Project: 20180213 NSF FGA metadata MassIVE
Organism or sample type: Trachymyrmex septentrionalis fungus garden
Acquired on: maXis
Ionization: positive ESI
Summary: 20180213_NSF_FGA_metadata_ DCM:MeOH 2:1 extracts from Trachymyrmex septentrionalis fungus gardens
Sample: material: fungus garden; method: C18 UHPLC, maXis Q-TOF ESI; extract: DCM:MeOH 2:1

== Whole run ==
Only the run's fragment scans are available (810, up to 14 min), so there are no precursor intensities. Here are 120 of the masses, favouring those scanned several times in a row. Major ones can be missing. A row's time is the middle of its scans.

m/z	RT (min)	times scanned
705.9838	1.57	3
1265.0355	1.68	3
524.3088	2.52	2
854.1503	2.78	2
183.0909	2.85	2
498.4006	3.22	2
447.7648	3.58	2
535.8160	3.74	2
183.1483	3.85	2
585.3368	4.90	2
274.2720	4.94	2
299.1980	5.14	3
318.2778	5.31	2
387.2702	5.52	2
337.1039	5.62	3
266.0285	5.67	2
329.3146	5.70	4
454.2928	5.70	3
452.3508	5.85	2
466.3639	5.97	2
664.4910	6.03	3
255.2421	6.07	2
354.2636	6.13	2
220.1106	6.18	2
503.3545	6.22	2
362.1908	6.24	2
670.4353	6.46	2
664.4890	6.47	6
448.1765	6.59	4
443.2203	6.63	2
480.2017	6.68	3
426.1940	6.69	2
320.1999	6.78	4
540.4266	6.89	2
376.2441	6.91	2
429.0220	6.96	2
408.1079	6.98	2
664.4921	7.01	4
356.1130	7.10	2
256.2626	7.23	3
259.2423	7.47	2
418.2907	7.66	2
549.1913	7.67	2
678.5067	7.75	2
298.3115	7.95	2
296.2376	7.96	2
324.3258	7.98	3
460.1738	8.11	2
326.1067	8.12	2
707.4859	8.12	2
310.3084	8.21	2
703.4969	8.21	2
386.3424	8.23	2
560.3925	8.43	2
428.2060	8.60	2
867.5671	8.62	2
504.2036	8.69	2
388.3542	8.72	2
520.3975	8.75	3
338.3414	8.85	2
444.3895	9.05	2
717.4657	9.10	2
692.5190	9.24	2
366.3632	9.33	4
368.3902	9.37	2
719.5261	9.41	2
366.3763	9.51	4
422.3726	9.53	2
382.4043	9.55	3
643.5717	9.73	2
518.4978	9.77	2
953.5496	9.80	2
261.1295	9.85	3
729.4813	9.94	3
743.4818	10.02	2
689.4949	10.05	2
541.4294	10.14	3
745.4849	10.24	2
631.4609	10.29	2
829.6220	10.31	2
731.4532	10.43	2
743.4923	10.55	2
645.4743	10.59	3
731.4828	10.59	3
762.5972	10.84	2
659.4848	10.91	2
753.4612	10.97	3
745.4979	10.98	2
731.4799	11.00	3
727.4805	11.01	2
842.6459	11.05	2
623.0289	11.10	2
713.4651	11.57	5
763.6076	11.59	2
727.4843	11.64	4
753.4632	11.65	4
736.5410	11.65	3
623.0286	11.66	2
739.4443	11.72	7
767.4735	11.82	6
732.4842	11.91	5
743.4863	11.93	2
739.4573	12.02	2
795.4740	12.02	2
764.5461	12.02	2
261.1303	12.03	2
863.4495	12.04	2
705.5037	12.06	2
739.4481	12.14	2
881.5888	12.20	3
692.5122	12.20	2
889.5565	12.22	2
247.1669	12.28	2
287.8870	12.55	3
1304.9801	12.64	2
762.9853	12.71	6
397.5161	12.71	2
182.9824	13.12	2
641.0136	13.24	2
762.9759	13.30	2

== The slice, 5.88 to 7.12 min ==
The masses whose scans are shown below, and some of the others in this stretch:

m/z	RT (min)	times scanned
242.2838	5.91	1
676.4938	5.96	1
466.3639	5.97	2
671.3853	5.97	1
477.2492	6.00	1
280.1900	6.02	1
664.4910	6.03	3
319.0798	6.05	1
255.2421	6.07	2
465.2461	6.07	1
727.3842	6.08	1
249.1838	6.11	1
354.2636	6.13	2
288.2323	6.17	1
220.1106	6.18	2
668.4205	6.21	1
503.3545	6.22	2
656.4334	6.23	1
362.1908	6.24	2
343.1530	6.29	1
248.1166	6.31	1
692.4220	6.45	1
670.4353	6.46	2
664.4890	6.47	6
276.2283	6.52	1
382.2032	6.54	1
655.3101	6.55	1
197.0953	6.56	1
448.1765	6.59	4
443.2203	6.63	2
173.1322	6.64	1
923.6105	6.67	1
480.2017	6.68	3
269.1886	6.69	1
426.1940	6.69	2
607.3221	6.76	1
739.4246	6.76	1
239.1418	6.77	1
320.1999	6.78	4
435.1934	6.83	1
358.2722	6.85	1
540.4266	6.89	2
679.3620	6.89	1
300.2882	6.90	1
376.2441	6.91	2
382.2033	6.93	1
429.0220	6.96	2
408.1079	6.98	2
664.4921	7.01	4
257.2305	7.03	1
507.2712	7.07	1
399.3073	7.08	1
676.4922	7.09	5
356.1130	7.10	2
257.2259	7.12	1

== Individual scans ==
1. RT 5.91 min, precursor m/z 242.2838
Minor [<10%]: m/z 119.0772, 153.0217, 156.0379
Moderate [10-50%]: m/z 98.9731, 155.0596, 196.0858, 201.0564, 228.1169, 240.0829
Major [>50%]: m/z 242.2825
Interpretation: Tentative composition C16H36N+.

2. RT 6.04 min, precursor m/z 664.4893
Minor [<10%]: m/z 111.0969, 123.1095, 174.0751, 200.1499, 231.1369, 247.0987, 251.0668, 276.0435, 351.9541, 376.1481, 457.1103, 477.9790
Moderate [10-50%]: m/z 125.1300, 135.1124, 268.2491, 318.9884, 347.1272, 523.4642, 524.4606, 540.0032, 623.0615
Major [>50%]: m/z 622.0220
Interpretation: Tentative composition C35H71NO8P+. Some main peaks are unassigned, so the spectrum may be mixed.

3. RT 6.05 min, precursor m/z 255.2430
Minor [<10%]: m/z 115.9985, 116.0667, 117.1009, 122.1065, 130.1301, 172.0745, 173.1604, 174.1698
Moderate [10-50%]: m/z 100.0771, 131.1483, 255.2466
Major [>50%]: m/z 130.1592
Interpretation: C15H31N2O+; most likely C15H30N2O as [M+H]+. No structure assigned. This scan alone may not settle the call.
Chance of each structure for C15H30N2O [M+H]+: 1,1-dibutyl-3-cyclohexylurea, CCCCN(CCCC)C(=O)NC1CCCCC1, p=11%; 3-cyclohexyl-1,1-bis(2-methylpropyl)urea, CC(C)CN(CC(C)C)C(=O)NC1CCCCC1, p=5%; something else, p=84%
Peaks: 130.1592 C8H20N+; 117.1009 C5H13N2O+

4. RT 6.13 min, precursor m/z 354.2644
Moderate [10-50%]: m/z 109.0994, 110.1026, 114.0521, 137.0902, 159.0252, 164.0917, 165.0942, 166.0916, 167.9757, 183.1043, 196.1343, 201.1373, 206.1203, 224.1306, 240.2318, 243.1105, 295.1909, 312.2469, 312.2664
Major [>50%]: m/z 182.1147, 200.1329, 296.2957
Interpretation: Tentative composition C20H36NO4+. Some main peaks are unassigned, so the spectrum may be mixed.

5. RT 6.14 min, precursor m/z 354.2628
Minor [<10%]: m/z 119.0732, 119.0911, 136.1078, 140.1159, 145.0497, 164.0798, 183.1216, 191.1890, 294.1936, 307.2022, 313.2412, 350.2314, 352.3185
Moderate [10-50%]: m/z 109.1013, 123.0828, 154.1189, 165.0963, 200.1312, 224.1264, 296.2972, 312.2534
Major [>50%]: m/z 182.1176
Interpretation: The ion is C20H36NO4+.
Peaks: 312.2534 C18H34NO3+ loss of C2H2O; 224.1264 C12H18NO3+; 182.1176 C10H16NO2+; 145.0497 C6H9O4+; 109.1013 C8H13+

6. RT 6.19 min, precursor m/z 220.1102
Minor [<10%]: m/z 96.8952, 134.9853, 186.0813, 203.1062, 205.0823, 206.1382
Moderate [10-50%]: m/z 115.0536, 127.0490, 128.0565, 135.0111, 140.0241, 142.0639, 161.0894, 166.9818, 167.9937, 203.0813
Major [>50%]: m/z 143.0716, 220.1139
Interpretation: Precursor loses C6H6 to 142.0639. Candidate ion formulas, none certain: C16H14N+ 0.64. If right, neutral C16H13N, [M+H]+. Assuming C16H14N+: fragment formulas: 142.0639 C10H8N+, 115.0536 C9H7+.

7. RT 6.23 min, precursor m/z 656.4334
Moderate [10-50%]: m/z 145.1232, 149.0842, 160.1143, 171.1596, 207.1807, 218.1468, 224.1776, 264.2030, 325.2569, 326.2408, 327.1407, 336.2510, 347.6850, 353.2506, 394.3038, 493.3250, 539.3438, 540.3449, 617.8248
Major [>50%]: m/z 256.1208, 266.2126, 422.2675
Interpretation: By mass alone: 145.1232 C8H17O2+.

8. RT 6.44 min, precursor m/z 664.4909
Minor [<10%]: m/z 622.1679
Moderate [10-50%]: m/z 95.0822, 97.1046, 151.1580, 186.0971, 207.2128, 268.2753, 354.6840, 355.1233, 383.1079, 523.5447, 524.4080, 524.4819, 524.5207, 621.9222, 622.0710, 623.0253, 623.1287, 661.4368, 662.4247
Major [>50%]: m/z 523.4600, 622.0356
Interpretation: Tentative composition C35H71NO8P+. Some main peaks are unassigned, so the spectrum may be mixed.

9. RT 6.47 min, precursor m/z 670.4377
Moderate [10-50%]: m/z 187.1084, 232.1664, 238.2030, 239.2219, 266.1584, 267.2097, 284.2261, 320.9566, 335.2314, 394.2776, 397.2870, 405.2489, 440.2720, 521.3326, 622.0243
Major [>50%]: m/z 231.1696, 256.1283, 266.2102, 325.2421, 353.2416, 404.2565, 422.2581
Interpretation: C33H60N5O9+; most likely C33H59N5O9 as [M+H]+. No structure assigned.
Chance of each structure for C33H59N5O9 [M+H]+: Stephensiolide I, CCCCCCCCCCCC(=O)NC1C(=O)NC(CO)C(=O)NC(CO)C(=O)NC(C(C)C)C(=O)NC(C(C)CC)C(=O)OC1C, p=45%; something else, p=55%
Peaks: 422.2581 C17H36N5O7+; 404.2565 C22H34N3O4+; 397.2870 C18H41N2O7+; 335.2314 C19H31N2O3+; 325.2421 C13H33N4O5+; 267.2097 C20H27+; 266.2102 C16H28NO2+; 256.1283 C11H18N3O4+; 239.2219 C13H27N4+; 238.2030 C12H24N5+; 231.1696 C11H23N2O3+; 187.1084 C8H15N2O3+

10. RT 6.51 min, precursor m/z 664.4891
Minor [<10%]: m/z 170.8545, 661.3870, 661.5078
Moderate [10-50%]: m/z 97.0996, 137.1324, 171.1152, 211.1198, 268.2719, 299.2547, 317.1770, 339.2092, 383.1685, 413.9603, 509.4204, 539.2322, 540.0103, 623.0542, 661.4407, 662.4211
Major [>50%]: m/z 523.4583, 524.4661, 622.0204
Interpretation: Tentative composition C35H71NO8P+.
Peaks: 524.4661 C32H62NO4+; 509.4204 C31H57O5+; 171.1152 C13H15+; 137.1324 C10H17+

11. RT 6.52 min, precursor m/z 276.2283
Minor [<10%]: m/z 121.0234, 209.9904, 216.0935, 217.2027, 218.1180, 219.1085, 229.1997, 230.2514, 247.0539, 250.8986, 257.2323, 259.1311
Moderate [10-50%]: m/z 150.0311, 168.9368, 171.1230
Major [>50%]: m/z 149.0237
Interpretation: The ion is C16H31NNaO+. Another ion of the same compound would help confirm this.

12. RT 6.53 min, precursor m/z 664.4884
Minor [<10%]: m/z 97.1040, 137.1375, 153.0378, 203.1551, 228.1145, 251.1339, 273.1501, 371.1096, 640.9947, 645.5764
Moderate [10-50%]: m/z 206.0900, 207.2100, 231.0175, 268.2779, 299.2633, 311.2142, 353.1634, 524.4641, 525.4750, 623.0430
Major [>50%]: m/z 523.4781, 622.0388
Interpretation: Tentative composition C35H71NO8P+.

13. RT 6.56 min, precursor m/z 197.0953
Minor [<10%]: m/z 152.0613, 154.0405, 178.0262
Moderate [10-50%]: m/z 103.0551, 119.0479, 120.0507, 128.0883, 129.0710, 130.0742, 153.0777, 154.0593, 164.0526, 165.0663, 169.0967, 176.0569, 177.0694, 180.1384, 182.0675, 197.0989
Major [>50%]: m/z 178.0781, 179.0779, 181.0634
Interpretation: C14H13O+; most likely C14H12O as [M+H]+. No structure assigned.

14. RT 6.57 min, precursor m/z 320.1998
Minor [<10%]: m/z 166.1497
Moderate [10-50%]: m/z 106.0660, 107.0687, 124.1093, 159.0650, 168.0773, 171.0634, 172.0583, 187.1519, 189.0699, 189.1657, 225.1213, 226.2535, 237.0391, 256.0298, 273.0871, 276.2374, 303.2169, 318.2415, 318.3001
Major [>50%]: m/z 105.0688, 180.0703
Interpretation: By mass alone: 107.0687 C4H11O3+, 106.0660 C7H8N+.

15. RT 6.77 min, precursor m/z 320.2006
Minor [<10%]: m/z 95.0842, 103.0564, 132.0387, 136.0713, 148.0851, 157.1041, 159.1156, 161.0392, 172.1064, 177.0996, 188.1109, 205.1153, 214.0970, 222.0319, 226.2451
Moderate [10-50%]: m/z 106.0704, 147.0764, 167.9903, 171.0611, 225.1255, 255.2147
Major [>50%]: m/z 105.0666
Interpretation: The ion is C22H26NO+. This scan alone may not settle the call. Some main peaks are unassigned, so the spectrum may be mixed.

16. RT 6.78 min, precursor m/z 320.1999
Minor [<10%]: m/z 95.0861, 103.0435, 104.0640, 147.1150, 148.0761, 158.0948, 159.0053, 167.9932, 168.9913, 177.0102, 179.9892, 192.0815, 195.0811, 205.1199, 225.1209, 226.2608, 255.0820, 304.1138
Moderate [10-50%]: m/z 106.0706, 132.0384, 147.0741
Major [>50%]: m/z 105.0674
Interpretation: The ion is C22H26NO+. This scan alone may not settle the call. Some main peaks are unassigned, so the spectrum may be mixed.

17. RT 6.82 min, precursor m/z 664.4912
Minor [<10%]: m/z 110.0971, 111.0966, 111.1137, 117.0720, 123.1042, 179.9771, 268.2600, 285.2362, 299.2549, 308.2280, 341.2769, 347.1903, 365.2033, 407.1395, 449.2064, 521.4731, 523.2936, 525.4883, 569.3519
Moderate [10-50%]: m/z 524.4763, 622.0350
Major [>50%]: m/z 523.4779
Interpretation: Tentative composition C35H71NO8P+.

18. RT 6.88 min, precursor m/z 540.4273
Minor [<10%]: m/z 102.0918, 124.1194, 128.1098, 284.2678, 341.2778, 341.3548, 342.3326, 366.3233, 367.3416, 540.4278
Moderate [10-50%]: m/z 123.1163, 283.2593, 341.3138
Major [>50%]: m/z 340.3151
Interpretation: The ion is C31H58NO6+. This scan alone may not settle the call.

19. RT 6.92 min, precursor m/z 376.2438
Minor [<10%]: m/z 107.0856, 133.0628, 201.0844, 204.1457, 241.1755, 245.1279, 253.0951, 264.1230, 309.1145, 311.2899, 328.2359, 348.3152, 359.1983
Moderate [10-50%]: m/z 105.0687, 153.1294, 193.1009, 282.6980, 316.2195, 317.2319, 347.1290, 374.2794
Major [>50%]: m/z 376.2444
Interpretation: Tentative composition C20H35NNaO4+. This scan alone may not settle the call.

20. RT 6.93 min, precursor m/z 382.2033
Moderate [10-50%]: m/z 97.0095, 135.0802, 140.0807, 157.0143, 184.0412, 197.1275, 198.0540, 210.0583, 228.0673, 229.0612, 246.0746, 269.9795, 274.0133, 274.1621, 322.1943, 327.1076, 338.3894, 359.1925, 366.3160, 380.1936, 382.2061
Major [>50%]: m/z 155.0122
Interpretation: Candidate ion formulas, none certain: C20H32NO4S+ 0.27.

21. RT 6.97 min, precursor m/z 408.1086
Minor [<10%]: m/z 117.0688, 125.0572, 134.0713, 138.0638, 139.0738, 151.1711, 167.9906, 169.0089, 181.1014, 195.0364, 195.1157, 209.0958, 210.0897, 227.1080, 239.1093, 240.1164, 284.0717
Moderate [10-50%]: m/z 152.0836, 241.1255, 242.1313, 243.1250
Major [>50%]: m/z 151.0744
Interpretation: Candidate ion formulas, none certain: C17H23NNaO7S+ 0.13.

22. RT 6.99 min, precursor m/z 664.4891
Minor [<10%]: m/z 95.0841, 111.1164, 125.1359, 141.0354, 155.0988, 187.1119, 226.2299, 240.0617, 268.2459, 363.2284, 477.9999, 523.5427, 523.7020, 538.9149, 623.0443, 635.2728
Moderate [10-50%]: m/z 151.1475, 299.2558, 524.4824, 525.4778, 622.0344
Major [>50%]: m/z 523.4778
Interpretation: The ion is C35H71NO8P+.

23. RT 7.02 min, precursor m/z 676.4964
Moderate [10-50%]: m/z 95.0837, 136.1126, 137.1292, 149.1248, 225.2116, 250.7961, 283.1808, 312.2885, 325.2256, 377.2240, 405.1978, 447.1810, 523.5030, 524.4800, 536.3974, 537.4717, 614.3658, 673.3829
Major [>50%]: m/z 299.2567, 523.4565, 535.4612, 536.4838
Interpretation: Tentative composition C36H71NO8P+. This scan alone may not settle the call.
Peaks: 312.2885 C19H38NO2+; 299.2567 C18H35O3+; 136.1126 C9H14N+

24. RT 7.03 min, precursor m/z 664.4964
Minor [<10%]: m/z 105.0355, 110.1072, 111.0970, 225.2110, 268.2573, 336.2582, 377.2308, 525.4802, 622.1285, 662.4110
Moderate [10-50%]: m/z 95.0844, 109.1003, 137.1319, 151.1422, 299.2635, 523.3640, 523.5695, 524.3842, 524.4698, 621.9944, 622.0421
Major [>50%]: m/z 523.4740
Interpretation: Tentatively the lipid PE 30:0 (C35H70NO8P, [M+H]+). This scan alone may not settle the call.
Peaks: 523.4740 C33H63O4+; 137.1319 C10H17+; 109.1003 C8H13+; 95.0844 C7H11+

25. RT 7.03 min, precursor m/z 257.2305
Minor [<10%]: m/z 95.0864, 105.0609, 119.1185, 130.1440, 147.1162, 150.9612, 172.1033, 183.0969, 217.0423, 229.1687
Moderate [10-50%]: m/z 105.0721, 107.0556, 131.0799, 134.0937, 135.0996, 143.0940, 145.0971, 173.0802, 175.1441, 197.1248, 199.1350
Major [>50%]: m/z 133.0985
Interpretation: By mass alone: 119.1185 C5H15N2O+.

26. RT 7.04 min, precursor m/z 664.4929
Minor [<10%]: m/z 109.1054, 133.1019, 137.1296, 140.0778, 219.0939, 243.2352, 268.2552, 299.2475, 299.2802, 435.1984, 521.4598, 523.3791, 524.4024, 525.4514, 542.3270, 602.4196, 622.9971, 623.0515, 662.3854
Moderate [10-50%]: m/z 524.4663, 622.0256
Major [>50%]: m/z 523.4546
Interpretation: Tentative composition C35H71NO8P+. This scan alone may not settle the call.
Peaks: 602.4196 C32H61NO7P+; 525.4514 C32H61O5+; 524.4663 C32H62NO4+; 524.4024 C27H59NO6P+; 523.3791 C27H56O7P+; 133.1019 C10H13+

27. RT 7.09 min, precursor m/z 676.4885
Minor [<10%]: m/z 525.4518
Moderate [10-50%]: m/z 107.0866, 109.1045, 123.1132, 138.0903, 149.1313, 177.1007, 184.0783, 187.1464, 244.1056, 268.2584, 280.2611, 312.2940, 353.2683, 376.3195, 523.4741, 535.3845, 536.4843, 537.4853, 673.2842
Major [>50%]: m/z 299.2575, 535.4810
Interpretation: Likely the lipid PA 33:2 (C36H67O8P, [M+NH4]+).
Peaks: 535.4810 C31H68O4P+; 525.4518 C32H61O5+; 523.4741 C33H63O4+; 376.3195 C24H42NO2+; 353.2683 C21H37O4+; 299.2575 C18H35O3+; 280.2611 C18H34NO+; 187.1464 C14H19+; 149.1313 C11H17+; 107.0866 C8H11+

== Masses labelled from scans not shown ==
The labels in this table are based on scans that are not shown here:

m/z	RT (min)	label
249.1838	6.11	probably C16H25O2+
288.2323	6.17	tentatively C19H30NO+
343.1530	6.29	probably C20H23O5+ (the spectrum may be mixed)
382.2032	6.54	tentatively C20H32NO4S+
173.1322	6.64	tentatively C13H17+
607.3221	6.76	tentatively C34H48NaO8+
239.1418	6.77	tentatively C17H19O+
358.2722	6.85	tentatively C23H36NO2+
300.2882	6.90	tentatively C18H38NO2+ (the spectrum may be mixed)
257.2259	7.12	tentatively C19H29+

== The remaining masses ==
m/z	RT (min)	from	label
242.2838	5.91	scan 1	tentatively C16H36N+
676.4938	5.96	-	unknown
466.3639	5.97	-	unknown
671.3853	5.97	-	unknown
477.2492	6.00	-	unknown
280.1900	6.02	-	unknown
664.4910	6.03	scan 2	tentatively C35H71NO8P+ (the spectrum may be mixed)
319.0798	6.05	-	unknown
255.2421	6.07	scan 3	probably C15H30N2O [M+H]+
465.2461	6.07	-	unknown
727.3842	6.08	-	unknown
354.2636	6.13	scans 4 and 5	tentatively C20H36NO4+ (the spectrum may be mixed)
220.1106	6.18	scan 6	unknown
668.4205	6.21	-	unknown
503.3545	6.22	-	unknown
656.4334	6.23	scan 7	unknown
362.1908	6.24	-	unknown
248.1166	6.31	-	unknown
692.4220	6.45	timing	probably [M+Na]+ of the molecule that gives 670.4353 (C33H59N5O9)
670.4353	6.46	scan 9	probably C33H59N5O9 [M+H]+
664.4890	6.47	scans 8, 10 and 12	tentatively C35H71NO8P+ (the spectrum may be mixed)
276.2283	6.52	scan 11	probably C16H31NNaO+
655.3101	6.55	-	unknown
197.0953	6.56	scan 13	probably C14H12O [M+H]+
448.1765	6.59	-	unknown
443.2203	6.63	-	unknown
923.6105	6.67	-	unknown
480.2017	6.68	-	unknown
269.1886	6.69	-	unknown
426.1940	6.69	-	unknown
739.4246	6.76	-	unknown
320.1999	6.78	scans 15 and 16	probably C22H26NO+ (the spectrum may be mixed)
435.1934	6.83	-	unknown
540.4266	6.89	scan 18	probably C31H58NO6+
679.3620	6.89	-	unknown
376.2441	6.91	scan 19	tentatively C20H35NNaO4+
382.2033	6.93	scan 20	unknown
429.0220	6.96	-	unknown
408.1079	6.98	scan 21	unknown
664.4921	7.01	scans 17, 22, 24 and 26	tentatively PE 30:0, C35H70NO8P [M+H]+
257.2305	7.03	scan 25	unknown
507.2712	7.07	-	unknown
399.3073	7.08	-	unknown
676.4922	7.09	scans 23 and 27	likely PA 33:2, C36H67O8P [M+NH4]+
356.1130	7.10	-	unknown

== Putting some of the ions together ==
- At 6.46 min, 2 masses probably come from one molecule, C33H59N5O9: 670.4353 [M+H]+ and 692.4220 [M+Na]+.